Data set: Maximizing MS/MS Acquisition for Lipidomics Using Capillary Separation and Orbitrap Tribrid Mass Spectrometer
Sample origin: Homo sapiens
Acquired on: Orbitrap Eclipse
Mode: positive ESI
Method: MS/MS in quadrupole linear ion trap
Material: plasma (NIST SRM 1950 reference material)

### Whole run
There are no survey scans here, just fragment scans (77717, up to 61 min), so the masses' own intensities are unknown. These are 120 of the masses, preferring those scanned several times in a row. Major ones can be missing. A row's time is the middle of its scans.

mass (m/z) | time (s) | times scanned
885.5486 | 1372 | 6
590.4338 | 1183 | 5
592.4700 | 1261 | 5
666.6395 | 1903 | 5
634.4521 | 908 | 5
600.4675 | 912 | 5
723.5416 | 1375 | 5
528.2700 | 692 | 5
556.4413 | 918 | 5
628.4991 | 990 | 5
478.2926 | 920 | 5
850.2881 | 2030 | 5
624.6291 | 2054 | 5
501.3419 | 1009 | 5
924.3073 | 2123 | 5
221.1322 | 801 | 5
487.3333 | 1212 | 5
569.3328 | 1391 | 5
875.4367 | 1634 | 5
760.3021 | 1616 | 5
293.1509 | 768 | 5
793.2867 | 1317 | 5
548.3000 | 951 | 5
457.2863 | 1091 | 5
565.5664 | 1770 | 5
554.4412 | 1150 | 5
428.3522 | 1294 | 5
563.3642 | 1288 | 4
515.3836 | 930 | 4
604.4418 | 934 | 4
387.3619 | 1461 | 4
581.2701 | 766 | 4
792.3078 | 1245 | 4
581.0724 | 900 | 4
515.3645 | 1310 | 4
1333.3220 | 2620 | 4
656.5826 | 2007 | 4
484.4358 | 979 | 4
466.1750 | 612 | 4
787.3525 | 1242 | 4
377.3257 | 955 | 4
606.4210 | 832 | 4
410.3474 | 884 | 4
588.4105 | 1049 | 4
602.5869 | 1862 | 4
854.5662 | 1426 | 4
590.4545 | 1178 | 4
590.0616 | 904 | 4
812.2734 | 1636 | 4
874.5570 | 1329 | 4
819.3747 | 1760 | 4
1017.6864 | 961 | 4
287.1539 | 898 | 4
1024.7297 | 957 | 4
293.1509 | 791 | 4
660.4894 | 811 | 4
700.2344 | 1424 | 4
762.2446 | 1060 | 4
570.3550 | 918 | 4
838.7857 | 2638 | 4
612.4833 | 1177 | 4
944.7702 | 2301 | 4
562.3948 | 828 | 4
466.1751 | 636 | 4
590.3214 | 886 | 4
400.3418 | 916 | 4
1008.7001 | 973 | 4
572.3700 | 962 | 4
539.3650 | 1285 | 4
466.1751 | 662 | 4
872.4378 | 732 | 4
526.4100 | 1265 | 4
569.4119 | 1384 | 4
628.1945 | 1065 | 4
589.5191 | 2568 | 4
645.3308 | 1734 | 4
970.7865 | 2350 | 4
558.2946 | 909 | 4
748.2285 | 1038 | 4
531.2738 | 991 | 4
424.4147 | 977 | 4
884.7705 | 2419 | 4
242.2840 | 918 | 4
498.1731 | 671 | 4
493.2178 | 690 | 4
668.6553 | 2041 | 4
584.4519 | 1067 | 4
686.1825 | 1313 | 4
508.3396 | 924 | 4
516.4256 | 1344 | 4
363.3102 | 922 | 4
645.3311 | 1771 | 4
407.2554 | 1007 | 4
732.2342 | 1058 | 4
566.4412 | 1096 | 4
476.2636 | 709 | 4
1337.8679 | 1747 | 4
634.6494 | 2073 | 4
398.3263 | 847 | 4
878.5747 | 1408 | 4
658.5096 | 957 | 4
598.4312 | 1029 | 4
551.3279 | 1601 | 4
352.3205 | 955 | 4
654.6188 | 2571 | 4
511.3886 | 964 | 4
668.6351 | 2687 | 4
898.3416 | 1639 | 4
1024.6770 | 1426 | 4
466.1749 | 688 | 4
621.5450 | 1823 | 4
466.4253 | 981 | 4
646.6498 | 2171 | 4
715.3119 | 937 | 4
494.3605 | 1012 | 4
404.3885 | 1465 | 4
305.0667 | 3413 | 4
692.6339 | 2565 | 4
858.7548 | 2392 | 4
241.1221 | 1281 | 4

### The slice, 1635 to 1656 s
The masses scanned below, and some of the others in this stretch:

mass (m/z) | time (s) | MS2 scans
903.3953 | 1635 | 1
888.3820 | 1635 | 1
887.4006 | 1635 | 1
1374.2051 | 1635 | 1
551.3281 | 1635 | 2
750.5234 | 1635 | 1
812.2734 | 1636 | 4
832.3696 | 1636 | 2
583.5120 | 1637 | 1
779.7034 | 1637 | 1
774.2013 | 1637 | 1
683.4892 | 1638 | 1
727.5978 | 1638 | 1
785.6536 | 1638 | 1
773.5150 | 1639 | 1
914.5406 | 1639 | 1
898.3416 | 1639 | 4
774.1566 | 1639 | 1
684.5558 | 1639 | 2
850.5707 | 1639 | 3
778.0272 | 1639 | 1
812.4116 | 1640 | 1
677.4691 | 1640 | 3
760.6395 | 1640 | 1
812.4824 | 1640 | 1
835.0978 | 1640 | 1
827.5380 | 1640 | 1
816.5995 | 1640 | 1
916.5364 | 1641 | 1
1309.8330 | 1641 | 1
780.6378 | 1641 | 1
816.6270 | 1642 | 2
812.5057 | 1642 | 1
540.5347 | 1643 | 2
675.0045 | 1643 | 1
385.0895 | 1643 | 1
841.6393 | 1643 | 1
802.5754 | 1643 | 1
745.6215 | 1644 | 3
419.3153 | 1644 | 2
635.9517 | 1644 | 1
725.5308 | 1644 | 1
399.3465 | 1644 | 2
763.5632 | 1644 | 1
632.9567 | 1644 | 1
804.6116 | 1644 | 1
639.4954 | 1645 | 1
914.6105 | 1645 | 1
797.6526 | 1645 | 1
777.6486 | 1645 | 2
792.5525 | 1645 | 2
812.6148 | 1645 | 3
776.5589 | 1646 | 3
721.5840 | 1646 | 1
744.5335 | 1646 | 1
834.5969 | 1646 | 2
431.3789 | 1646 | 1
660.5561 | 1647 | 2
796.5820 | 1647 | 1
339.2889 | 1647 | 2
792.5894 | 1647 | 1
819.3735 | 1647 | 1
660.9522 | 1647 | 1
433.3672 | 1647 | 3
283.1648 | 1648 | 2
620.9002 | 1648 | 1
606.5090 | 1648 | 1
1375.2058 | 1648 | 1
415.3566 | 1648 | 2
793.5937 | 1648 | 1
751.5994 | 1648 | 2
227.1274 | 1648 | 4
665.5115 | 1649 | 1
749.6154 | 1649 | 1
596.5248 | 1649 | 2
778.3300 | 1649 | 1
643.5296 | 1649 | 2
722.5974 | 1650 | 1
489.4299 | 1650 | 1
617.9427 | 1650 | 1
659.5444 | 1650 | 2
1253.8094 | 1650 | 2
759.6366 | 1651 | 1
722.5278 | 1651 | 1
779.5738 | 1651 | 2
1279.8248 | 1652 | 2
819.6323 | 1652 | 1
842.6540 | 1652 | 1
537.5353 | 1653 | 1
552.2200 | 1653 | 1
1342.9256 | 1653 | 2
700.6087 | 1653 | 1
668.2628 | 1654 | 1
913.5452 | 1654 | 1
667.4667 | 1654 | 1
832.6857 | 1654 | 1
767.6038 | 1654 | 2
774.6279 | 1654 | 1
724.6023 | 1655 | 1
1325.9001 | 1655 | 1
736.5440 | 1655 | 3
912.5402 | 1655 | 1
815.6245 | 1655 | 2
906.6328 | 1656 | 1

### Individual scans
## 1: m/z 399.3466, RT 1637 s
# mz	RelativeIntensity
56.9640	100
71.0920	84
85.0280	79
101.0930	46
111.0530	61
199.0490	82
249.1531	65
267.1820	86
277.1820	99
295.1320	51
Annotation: C24H47O4+; most likely C24H46O4 as [M+H]+. No structure assigned. Some main peaks are unassigned, so the spectrum may be mixed.

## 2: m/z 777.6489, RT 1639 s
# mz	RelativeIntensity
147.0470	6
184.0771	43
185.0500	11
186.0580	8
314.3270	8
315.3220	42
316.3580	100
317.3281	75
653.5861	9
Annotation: Ion formula probably C43H90N2O7P+. Some main peaks are unassigned, so the spectrum may be mixed.

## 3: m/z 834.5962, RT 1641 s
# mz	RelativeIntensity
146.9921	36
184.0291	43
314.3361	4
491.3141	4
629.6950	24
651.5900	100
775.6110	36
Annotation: Ion formula probably C46H86NNaO8P+. A better scan would help confirm this.

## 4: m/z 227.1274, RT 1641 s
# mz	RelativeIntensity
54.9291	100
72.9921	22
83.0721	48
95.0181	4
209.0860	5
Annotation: Ion formula probably C12H19O4+. A better scan would help confirm this. Some main peaks are unassigned, so the spectrum may be mixed.

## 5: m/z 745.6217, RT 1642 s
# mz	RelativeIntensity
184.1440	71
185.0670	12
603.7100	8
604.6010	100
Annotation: Probably PE-Cer 40:1;O2, C42H85N2O6P, as [M+H]+.
Assigned peaks:
185.0670: C4H14N2O4P+
604.6010: C40H78NO2+

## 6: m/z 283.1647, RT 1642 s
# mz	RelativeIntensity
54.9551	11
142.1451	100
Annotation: Ion formula probably C14H23N2O4+. A better scan would help confirm this.
Candidates for C7H11NO2 [2M+H]+, with the chance of each:
1-morpholin-4-ylprop-2-en-1-one, C=CC(=O)N1CCOCC1, p=24%
not listed, p=76%

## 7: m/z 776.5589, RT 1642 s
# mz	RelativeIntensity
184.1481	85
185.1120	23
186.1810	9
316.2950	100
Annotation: Ion formula probably C45H79NO7P+. A better scan would help confirm this.

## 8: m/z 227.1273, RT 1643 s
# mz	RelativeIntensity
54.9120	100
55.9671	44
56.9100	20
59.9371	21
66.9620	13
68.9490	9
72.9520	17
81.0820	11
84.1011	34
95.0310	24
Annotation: Ion formula probably C12H19O4+. A better scan would help confirm this. Some main peaks are unassigned, so the spectrum may be mixed.

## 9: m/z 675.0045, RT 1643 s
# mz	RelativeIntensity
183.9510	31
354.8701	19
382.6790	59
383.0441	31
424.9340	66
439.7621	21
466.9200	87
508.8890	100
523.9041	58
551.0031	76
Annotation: Reads as inorganic or metal-containing ion.

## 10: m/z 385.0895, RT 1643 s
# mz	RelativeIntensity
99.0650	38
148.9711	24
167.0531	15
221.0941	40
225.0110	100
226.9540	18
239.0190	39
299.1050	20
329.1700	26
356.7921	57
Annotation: Ion formula probably C18H18NaO8+. Some main peaks are unassigned, so the spectrum may be mixed.

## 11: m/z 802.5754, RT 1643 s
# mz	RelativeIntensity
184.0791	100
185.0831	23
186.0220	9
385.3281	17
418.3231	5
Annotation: Ion formula probably C47H81NO7P+. A better scan would help confirm this. Some main peaks are unassigned, so the spectrum may be mixed.

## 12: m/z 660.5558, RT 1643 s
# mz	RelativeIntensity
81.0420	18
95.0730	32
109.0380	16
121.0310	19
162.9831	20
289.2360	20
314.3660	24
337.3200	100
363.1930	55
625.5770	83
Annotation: Ion formula probably C41H74NO5+. A better scan would help confirm this. Some main peaks are unassigned, so the spectrum may be mixed.

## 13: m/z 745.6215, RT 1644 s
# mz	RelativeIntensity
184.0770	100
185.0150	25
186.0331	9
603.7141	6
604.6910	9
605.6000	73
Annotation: Ion formula probably C42H86N2O6P+.

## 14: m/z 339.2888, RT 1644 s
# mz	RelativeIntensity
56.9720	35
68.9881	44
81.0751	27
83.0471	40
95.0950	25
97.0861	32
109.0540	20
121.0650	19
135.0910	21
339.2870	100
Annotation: No formula scored well. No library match.

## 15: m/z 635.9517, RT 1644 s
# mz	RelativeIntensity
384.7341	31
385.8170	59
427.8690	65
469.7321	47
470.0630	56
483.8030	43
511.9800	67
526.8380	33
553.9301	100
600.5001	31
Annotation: Reads as inorganic or metal-containing ion.

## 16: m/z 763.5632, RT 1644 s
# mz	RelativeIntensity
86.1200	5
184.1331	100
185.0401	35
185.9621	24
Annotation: Ion formula probably C45H80O7P+. This ion alone may not settle the call. Some main peaks are unassigned, so the spectrum may be mixed.

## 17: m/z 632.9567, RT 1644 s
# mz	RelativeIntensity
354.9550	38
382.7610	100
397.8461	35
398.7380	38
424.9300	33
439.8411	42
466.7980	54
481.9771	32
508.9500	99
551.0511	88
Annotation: Reads as inorganic or metal-containing ion.

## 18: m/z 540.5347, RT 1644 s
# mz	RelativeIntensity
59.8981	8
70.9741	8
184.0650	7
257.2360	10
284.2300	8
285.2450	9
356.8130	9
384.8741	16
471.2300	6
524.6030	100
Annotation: Ion formula probably C34H70NO3+. Some main peaks are unassigned, so the spectrum may be mixed.

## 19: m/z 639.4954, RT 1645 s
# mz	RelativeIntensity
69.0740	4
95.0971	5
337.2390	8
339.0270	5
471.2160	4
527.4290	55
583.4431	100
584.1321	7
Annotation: Ion formula C39H68NaO5+; adduct and structure open. This ion alone may not settle the call.

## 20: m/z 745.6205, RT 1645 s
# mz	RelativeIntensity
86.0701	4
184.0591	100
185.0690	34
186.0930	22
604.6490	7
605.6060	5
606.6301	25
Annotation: Ion formula probably C42H86N2O6P+. A better scan would help confirm this.

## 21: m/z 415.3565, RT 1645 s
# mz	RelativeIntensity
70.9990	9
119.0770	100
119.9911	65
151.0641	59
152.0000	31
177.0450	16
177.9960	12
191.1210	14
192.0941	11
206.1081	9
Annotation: Ion formula probably C28H47O2+. A better scan would help confirm this. Some main peaks are unassigned, so the spectrum may be mixed.

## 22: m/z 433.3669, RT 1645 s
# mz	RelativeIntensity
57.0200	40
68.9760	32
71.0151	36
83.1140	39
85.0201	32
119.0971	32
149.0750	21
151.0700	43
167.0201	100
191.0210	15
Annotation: Ion formula probably C28H49O3+. A better scan would help confirm this. Some main peaks are unassigned, so the spectrum may be mixed.

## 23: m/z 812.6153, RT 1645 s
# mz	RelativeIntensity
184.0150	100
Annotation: Tentatively the lipid PC 38:3 (C46H86NO8P, [M+H]+).
Assigned peaks:
184.0150: C7H7NO3P+

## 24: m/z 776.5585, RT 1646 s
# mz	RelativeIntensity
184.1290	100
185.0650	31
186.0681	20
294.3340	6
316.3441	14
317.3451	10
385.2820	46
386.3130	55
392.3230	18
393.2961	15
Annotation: Ion formula probably C45H79NO7P+. A better scan would help confirm this.

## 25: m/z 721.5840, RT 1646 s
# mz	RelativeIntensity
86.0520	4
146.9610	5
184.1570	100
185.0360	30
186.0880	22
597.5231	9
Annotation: Tentatively the lipid SM 34:0;O3 (C39H81N2O7P, [M+H]+). A better scan would help confirm this.
Assigned peaks:
185.0360: C8H10O3P+
186.0880: C5H17NO4P+

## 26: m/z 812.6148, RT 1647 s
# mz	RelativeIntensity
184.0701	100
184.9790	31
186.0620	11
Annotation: Ion formula probably C46H87NO8P+.

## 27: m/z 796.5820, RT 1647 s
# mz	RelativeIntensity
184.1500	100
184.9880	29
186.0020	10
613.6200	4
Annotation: Ion formula probably C43H84NNaO8P+. Some main peaks are unassigned, so the spectrum may be mixed.

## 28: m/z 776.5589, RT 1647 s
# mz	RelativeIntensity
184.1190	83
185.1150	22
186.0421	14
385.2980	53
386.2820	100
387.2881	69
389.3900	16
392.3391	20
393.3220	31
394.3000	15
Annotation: Ion formula probably C45H79NO7P+. Likely class: Glycerophospholipids.
Assigned peaks:
387.2881: C25H39O3+
393.3220: C24H43NO3+•

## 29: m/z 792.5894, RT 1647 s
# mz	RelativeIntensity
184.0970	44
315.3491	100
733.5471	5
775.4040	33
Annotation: Ion formula probably C46H83NO7P+. Some main peaks are unassigned, so the spectrum may be mixed.

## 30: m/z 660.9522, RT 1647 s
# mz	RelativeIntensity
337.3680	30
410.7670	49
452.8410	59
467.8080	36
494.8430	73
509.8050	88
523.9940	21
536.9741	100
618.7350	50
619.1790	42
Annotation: Reads as inorganic or metal-containing ion.

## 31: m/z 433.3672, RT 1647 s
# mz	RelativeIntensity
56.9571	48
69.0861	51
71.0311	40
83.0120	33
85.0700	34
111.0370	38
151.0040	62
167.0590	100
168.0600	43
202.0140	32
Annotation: Ion formula C28H49O3+; adduct and structure open. A better scan would help confirm this. Some main peaks are unassigned, so the spectrum may be mixed.

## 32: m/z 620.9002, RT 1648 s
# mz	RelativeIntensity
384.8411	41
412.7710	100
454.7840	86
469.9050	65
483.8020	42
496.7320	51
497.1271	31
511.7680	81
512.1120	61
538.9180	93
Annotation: Reads as inorganic or metal-containing ion.

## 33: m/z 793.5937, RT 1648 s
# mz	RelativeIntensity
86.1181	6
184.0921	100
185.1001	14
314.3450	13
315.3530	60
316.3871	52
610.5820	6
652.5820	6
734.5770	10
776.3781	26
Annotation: Ion formula probably C46H83NO7P+. What was isolated is the M+1 isotope of that ion.

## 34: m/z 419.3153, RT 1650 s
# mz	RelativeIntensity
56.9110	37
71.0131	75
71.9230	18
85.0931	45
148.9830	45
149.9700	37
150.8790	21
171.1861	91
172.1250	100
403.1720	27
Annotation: Ion formula probably C26H43O4+. Some main peaks are unassigned, so the spectrum may be mixed.

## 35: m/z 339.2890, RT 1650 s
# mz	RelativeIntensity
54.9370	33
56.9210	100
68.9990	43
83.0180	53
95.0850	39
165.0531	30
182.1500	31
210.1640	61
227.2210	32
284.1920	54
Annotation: No formula scored well. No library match.

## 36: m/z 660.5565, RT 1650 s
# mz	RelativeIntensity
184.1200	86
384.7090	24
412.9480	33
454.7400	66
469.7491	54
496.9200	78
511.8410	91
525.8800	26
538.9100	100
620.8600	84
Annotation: Ion formula probably C41H74NO5+. Some main peaks are unassigned, so the spectrum may be mixed.

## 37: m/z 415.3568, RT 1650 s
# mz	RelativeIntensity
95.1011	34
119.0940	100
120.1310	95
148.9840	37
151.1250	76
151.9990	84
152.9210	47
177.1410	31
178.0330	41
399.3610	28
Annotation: Ion formula C28H47O2+; adduct and structure open. A better scan would help confirm this. Some main peaks are unassigned, so the spectrum may be mixed.

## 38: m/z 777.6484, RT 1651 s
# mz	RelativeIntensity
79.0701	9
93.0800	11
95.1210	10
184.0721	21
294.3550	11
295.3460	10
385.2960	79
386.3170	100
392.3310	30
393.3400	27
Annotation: Probably PC O-35:1, C43H86NO7P, as [M+NH4]+.
Assigned peaks:
184.0721: C5H15NO4P+
392.3310: C28H42N+

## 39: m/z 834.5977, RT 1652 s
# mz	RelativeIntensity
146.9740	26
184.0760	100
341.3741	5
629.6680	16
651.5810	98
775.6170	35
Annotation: Probably PC 40:6, C48H84NO8P, as [M+H]+. A better scan would help confirm this.
Assigned peaks:
184.0760: C12H10NO+
651.5810: C41H80O3P+

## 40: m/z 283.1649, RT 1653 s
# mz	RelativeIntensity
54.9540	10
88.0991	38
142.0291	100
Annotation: Ion formula probably C14H23N2O4+. A better scan would help confirm this.
Candidates for C7H11NO2 [2M+H]+, with the chance of each:
1-morpholin-4-ylprop-2-en-1-one, C=CC(=O)N1CCOCC1, p=24%
not listed, p=76%

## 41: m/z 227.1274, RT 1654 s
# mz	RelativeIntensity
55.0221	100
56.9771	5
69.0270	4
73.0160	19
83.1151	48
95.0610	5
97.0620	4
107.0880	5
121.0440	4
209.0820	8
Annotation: Ion formula probably C12H19O4+. A better scan would help confirm this. Some main peaks are unassigned, so the spectrum may be mixed.

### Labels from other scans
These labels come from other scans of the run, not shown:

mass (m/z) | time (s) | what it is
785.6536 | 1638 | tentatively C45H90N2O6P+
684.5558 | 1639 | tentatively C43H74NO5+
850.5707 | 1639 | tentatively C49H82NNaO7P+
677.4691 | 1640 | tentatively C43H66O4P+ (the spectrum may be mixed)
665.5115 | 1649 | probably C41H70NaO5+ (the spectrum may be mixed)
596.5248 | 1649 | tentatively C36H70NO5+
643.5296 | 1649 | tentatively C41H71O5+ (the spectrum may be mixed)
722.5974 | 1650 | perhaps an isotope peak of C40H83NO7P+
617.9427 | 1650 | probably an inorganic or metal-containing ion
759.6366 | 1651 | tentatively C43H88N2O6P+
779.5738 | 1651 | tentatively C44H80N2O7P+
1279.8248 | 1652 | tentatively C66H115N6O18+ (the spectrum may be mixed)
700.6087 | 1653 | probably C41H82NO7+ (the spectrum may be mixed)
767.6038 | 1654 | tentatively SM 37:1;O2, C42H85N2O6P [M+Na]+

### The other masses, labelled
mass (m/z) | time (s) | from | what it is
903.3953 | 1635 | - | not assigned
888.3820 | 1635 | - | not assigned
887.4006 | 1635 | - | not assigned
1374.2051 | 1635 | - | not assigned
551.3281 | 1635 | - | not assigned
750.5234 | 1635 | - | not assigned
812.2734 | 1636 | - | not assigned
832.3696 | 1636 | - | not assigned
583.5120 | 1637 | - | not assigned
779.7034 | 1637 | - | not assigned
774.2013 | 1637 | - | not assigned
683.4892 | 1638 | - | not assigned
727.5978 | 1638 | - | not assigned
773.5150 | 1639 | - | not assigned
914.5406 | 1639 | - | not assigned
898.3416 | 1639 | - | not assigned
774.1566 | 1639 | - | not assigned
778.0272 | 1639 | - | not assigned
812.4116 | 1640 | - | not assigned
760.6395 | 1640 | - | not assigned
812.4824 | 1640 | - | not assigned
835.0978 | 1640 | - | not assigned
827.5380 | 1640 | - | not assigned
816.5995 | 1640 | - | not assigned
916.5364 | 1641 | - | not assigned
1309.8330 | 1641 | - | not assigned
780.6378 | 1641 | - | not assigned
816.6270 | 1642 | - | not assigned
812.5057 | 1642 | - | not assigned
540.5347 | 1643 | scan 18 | tentatively C34H70NO3+ (the spectrum may be mixed)
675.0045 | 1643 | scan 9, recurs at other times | probably an inorganic or metal-containing ion (perhaps background, or a peak's tail)
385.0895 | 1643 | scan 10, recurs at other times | tentatively C18H18NaO8+ (the spectrum may be mixed) (perhaps background, or a peak's tail)
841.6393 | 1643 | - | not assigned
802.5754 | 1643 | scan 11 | tentatively C47H81NO7P+ (the spectrum may be mixed)
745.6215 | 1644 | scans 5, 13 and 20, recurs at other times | likely PE-Cer 40:1;O2, C42H85N2O6P [M+H]+ (perhaps background, or a peak's tail)
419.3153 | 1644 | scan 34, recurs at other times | tentatively C26H43O4+ (the spectrum may be mixed) (perhaps background, or a peak's tail)
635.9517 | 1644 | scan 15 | probably an inorganic or metal-containing ion
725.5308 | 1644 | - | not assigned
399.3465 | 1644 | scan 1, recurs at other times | probably C24H46O4 [M+H]+ (the spectrum may be mixed) (perhaps background, or a peak's tail)
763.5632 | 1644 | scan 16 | tentatively C45H80O7P+ (the spectrum may be mixed)
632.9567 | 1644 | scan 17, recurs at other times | probably an inorganic or metal-containing ion (perhaps background, or a peak's tail)
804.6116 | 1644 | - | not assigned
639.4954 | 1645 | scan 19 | probably C39H68NaO5+
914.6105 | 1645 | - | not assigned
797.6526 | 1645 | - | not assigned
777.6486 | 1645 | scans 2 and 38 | likely PC O-35:1, C43H86NO7P [M+NH4]+
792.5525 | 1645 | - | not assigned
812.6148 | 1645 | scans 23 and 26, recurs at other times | tentatively PC 38:3, C46H86NO8P [M+H]+ (perhaps background, or a peak's tail)
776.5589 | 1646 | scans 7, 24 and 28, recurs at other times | tentatively C45H79NO7P+ (perhaps background, or a peak's tail)
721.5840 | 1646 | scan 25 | tentatively SM 34:0;O3, C39H81N2O7P [M+H]+
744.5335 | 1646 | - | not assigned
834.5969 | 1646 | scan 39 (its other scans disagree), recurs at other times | likely PC 40:6, C48H84NO8P [M+H]+ (perhaps background, or a peak's tail)
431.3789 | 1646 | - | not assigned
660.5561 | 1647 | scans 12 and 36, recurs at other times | tentatively C41H74NO5+ (the spectrum may be mixed) (perhaps background, or a peak's tail)
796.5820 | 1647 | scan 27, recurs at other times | tentatively C43H84NNaO8P+ (the spectrum may be mixed) (perhaps background, or a peak's tail)
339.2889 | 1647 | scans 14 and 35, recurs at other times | not assigned (perhaps background, or a peak's tail)
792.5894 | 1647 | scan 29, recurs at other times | tentatively C46H83NO7P+ (the spectrum may be mixed) (perhaps background, or a peak's tail)
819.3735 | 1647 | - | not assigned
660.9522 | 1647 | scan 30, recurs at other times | probably an inorganic or metal-containing ion (perhaps background, or a peak's tail)
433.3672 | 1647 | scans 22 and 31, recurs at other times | tentatively C28H49O3+ (the spectrum may be mixed) (perhaps background, or a peak's tail)
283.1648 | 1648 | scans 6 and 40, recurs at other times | tentatively C14H23N2O4+ (perhaps background, or a peak's tail)
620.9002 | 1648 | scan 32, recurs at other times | probably an inorganic or metal-containing ion (perhaps background, or a peak's tail)
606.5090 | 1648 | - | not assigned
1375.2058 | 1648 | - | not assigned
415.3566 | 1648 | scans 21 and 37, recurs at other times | tentatively C28H47O2+ (the spectrum may be mixed) (perhaps background, or a peak's tail)
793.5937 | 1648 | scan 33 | perhaps an isotope peak of C46H83NO7P+
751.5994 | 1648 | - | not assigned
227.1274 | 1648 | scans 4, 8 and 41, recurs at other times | tentatively C12H19O4+ (the spectrum may be mixed) (perhaps background, or a peak's tail)
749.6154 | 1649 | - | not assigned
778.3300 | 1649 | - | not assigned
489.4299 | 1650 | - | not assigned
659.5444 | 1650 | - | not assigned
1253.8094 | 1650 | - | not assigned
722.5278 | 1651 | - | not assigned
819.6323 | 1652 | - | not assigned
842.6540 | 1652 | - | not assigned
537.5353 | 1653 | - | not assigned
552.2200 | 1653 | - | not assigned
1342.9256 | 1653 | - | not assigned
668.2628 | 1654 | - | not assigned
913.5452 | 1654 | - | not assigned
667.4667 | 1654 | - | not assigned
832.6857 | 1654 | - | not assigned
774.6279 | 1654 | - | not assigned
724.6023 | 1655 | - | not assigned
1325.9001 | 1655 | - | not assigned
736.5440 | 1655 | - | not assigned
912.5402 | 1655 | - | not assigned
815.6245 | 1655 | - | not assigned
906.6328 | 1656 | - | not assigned